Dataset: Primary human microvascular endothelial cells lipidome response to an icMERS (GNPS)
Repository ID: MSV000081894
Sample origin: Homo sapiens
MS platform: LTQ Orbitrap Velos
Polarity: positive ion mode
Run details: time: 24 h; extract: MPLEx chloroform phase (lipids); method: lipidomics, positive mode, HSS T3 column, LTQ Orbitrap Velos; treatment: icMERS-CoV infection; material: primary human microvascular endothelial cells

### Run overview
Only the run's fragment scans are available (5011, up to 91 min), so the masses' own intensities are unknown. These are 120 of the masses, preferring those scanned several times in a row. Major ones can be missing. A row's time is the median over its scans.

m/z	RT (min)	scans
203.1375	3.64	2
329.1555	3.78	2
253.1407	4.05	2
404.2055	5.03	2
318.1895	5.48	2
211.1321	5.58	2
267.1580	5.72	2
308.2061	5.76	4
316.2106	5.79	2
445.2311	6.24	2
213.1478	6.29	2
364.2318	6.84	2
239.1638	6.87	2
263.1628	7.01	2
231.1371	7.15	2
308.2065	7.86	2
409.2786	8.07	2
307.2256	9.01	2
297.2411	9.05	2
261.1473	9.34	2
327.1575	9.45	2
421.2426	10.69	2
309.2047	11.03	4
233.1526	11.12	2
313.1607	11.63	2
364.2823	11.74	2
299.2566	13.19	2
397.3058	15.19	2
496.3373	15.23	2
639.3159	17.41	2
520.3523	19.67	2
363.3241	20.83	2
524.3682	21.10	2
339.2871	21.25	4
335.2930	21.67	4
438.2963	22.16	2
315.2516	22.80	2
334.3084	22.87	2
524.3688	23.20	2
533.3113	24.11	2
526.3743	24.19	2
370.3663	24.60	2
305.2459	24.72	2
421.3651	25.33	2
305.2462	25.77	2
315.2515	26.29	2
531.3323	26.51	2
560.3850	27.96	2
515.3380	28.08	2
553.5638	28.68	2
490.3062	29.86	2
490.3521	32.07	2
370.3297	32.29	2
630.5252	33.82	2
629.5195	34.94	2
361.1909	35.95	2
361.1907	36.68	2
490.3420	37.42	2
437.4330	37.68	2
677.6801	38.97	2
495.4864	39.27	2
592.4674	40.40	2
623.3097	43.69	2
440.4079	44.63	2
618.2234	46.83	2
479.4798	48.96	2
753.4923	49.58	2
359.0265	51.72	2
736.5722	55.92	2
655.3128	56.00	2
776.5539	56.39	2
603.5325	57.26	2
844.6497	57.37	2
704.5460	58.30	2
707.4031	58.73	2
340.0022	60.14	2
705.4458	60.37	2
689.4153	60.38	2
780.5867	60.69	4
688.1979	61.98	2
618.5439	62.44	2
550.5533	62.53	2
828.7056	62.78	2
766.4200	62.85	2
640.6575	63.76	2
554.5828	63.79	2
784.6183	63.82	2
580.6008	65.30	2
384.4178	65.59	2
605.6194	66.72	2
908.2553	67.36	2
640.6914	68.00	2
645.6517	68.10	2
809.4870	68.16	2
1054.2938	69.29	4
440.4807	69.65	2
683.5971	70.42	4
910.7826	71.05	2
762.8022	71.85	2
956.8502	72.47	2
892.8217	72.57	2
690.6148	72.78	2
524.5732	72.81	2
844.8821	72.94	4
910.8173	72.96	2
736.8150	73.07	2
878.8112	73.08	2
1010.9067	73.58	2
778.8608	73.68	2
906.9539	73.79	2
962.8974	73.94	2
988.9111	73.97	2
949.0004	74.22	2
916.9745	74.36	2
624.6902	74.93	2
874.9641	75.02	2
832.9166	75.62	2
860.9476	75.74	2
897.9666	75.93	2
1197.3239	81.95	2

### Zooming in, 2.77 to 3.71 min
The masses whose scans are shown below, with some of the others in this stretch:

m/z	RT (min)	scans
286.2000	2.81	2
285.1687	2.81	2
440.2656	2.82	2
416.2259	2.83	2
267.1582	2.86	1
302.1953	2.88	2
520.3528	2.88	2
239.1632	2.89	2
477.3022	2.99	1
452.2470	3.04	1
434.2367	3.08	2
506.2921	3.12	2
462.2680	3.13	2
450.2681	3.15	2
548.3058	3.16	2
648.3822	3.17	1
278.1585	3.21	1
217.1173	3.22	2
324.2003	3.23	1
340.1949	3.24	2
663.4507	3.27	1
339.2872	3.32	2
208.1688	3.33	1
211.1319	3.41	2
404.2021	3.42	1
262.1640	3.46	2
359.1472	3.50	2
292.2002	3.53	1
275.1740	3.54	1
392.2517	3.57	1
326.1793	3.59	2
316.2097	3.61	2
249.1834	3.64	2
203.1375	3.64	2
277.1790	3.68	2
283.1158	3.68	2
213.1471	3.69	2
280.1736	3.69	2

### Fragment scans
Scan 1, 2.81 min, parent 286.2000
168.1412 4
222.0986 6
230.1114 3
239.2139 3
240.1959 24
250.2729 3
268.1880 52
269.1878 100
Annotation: Ion formula probably C15H28NO4+. Some main peaks are unassigned, so the spectrum may be mixed.

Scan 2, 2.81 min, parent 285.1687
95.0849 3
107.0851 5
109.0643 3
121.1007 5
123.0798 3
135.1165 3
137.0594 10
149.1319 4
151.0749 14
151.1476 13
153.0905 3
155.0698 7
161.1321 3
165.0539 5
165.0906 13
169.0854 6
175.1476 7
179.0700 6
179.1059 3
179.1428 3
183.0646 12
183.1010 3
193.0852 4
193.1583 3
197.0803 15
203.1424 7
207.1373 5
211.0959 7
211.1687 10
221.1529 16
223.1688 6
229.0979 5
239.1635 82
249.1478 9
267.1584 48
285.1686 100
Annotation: Composition C15H25O5+; not identified further. (p = 0.99).
Assigned peaks: 285.1686: precursor | 267.1584: C15H23O4+ loss of H2O | 249.1478: C15H21O3+ loss of 2 H2O | 239.1635: C14H23O3+ loss of CH2O2 | 223.1688: C14H23O2+ loss of CH2O3 | 221.1529: C14H21O2+ loss of CH2O2 + H2O | 211.1687: C13H23O2+ loss of C2H2O3 | 211.0959: C11H15O4+ loss of C4H10O | 207.1373: C13H19O2+ loss of C2H6O3 | 203.1424: C14H19O+ | 197.0803: C10H13O4+ loss of C5H12O | 183.0646: C9H11O4+ loss of C6H14O | 175.1476: C13H19+ loss of C2H6O5 | 169.0854: C9H13O3+ loss of C6H12O2 | 165.0906: C10H13O2+ loss of C5H12O3 | 155.0698: C8H11O3+ loss of C7H14O2 | 151.1476: C11H19+ loss of C4H6O5 | 151.0749: C9H11O2+ loss of C6H14O3 | 149.1319: C11H17+ loss of C4H8O5 | 137.0594: C8H9O2+ loss of C7H16O3 | 123.0798: C8H11O+ loss of C7H14O4 | 121.1007: C9H13+ loss of C6H12O5 | 107.0851: C8H11+ loss of C7H14O5

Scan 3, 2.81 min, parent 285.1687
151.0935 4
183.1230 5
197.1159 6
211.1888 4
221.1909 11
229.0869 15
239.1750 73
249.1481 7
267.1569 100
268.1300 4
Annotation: Composition C15H25O5+; not identified further. A better scan would help confirm this.

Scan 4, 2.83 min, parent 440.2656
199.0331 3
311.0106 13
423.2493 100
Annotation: Composition C20H42NO7S+; not identified further. A better scan would help confirm this. Some main peaks are unassigned, so the spectrum may be mixed.

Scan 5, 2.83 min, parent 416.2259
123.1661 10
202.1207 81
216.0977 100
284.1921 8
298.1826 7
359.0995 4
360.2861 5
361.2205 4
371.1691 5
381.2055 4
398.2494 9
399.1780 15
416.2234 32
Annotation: Composition C20H34NO8+; not identified further. A better scan would help confirm this.

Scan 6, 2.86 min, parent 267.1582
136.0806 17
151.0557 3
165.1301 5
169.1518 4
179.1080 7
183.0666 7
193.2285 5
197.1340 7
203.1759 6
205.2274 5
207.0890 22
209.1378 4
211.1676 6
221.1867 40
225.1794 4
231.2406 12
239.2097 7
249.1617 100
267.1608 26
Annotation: Composition C15H23O4+; not identified further. A better scan would help confirm this. Some main peaks are unassigned, so the spectrum may be mixed.

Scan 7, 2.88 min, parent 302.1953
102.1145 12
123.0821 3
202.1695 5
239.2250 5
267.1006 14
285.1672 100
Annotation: Composition C15H28NO5+; not identified further. A better scan would help confirm this.

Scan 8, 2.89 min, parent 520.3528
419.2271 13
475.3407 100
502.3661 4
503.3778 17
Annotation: Ion formula probably C30H51NO4P+. A better scan would help confirm this. Some main peaks are unassigned, so the spectrum may be mixed.

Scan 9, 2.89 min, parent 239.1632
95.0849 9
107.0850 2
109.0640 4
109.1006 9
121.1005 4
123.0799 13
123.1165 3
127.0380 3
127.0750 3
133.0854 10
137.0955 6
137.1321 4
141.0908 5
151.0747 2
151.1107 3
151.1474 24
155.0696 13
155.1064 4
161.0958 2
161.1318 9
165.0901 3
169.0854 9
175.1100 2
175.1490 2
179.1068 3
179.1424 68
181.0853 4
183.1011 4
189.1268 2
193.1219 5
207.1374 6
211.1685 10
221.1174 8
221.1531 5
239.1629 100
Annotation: Composition C14H23O3+; not identified further. (p = 0.99).
Assigned peaks: 239.1629: precursor | 221.1531: C14H21O2+ loss of H2O | 211.1685: C13H23O2+ loss of CO | 207.1374: C13H19O2+ loss of CH4O | 193.1219: C12H17O2+ loss of C2H6O | 183.1011: C10H15O3+ loss of C4H8 | 181.0853: C10H13O3+ loss of C4H10 | 179.1424: C12H19O+ loss of C2H4O2 | 179.1068: C11H15O2+ loss of C3H8O | 169.0854: C9H13O3+ loss of C5H10 | 165.0901: C10H13O2+ loss of C4H10O | 161.1318: C12H17+ loss of C2H6O3 | 155.1064: C9H15O2+ loss of C5H8O | 155.0696: C8H11O3+ loss of C6H12 | 151.1474: C11H19+ loss of C3H4O3 | 151.1107: C10H15O+ loss of C4H8O2 | 141.0908: C8H13O2+ loss of C6H10O | 137.1321: C10H17+ loss of C4H6O3 | 137.0955: C9H13O+ loss of C5H10O2 | 127.0380: C6H7O3+ loss of C8H16 | 123.1165: C9H15+ loss of C5H8O3 | 123.0799: C8H11O+ loss of C6H12O2 | 121.1005: C9H13+ loss of C5H10O3 | 109.1006: C8H13+ loss of C6H10O3 | 109.0640: C7H9O+ loss of C7H14O2 | 95.0849: C7H11+ loss of C7H12O3

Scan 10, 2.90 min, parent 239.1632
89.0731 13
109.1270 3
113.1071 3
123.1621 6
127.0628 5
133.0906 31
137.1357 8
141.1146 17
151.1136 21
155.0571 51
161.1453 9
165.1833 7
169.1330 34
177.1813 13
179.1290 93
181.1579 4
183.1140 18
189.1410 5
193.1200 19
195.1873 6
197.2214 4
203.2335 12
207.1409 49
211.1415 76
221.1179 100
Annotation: Composition C14H23O3+; not identified further. A better scan would help confirm this. Some main peaks are unassigned, so the spectrum may be mixed.

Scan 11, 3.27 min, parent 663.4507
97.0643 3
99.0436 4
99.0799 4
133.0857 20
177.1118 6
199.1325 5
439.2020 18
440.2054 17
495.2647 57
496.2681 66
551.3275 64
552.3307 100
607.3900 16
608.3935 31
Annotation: Likely Tris(2,4-di-tert-butylphenyl)phosphate, CC(C)(C)c1ccc(OP(=O)(Oc2ccc(C(C)(C)C)cc2C(C)(C)C)Oc2ccc(C(C)(C)C)cc2C(C)(C)C)c(C(C)(C)C)c1 (C42H63O4P, [M+H]+).

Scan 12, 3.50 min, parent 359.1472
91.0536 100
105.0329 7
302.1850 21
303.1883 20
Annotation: Composition C20H23O6+; not identified further. (p = 0.97).
Possible structures for C20H22O6 [M+H]+ (probability): OCC1OC(c2ccccc2)OC2C(CO)OC(c3ccccc3)OC12: 0.26 | none of these: 0.74
Assigned peaks: 105.0329: C7H5O+ | 91.0536: C7H7+

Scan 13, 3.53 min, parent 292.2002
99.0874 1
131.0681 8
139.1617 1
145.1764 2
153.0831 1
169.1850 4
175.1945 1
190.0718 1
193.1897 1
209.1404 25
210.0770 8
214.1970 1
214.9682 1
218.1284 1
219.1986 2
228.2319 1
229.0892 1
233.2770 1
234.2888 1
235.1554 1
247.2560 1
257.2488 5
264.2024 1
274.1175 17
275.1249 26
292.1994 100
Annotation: Composition C16H26N3O2+; not identified further. A better scan would help confirm this.

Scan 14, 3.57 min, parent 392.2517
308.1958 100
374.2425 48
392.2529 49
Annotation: Ion formula probably C21H34N3O4+. A better scan would help confirm this. (p = 0.74).
Assigned peaks: 392.2529: precursor | 374.2425: C21H32N3O3+ loss of H2O | 308.1958: C16H26N3O3+ loss of C5H8O

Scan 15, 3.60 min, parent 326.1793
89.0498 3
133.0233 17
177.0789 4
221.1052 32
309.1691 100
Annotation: Composition C13H28NO8+; not identified further. A better scan would help confirm this. Some main peaks are unassigned, so the spectrum may be mixed.

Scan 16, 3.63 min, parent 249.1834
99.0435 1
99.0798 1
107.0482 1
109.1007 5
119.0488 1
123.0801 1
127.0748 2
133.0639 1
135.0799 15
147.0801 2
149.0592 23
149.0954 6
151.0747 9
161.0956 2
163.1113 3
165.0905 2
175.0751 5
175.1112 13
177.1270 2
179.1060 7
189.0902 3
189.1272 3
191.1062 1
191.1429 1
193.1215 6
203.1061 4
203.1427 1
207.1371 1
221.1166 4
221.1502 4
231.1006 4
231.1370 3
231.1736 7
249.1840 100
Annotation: Composition C16H25O2+; not identified further. (p = 1.00).
Assigned peaks: 249.1840: precursor | 231.1736: C16H23O+ loss of H2O | 207.1371: C13H19O2+ loss of C3H6 | 203.1427: C14H19O+ loss of C2H6O | 193.1215: C12H17O2+ loss of C4H8 | 191.1062: C12H15O2+ loss of C4H10 | 189.1272: C13H17O+ loss of C3H8O | 179.1060: C11H15O2+ loss of C5H10 | 177.1270: C12H17O+ loss of C4H8O | 175.1112: C12H15O+ loss of C4H10O | 165.0905: C10H13O2+ loss of C6H12 | 163.1113: C11H15O+ loss of C5H10O | 161.0956: C11H13O+ loss of C5H12O | 151.0747: C9H11O2+ loss of C7H14 | 149.0954: C10H13O+ loss of C6H12O | 149.0592: C9H9O2+ loss of C7H16 | 147.0801: C10H11O+ loss of C6H14O | 135.0799: C9H11O+ loss of C7H14O | 133.0639: C9H9O+ loss of C7H16O | 127.0748: C7H11O2+ loss of C9H14 | 123.0801: C8H11O+ loss of C8H14O | 119.0488: C8H7O+ loss of C8H18O | 109.1007: C8H13+ loss of C8H12O2 | 99.0798: C6H11O+ loss of C10H14O | 99.0435: C5H7O2+ loss of C11H18

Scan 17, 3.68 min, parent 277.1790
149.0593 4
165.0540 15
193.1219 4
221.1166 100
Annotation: Ion C17H25O3+, likely [M+H]+ of C17H24O3; structure open. (p = 0.81).
Assigned peaks: 221.1166: C13H17O3+ loss of C4H8 | 193.1219: C12H17O2+ loss of C5H8O | 165.0540: C9H9O3+ loss of C8H16 | 149.0593: C9H9O2+ loss of C8H16O

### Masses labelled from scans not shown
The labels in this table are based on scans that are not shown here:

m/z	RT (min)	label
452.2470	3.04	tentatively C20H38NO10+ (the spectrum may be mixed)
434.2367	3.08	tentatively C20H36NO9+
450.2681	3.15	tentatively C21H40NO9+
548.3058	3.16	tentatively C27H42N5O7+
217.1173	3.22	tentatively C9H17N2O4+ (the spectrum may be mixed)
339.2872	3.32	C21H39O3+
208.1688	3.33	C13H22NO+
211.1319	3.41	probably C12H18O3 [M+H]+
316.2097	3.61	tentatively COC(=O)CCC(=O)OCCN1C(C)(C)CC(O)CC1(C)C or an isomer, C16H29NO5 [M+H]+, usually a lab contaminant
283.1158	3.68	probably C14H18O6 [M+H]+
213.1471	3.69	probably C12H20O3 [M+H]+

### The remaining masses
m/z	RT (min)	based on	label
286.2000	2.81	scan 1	tentatively C15H28NO4+ (the spectrum may be mixed)
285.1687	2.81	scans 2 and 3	C15H25O5+
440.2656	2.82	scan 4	probably C20H42NO7S+ (the spectrum may be mixed)
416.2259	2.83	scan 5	probably C20H34NO8+
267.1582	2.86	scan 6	probably C15H23O4+ (the spectrum may be mixed)
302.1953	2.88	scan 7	probably C15H28NO5+
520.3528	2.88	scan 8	tentatively C30H51NO4P+ (the spectrum may be mixed)
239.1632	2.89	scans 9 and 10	C14H23O3+
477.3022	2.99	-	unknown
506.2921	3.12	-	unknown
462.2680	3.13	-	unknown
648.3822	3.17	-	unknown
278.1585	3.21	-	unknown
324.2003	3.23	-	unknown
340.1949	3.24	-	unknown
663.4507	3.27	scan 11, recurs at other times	likely Tris(2,4-di-tert-butylphenyl)phosphate, C42H63O4P [M+H]+, usually a lab contaminant (perhaps background, or a peak's tail)
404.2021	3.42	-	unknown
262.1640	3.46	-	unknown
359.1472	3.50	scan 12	C20H23O6+
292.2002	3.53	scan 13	probably C16H26N3O2+
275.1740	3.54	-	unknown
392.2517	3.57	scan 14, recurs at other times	tentatively C21H34N3O4+ (perhaps background, or a peak's tail)
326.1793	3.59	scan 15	probably C13H28NO8+ (the spectrum may be mixed)
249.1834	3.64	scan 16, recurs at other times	C16H25O2+ (perhaps background, or a peak's tail)
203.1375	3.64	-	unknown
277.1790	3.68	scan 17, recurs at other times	probably C17H24O3 [M+H]+ (perhaps background, or a peak's tail)
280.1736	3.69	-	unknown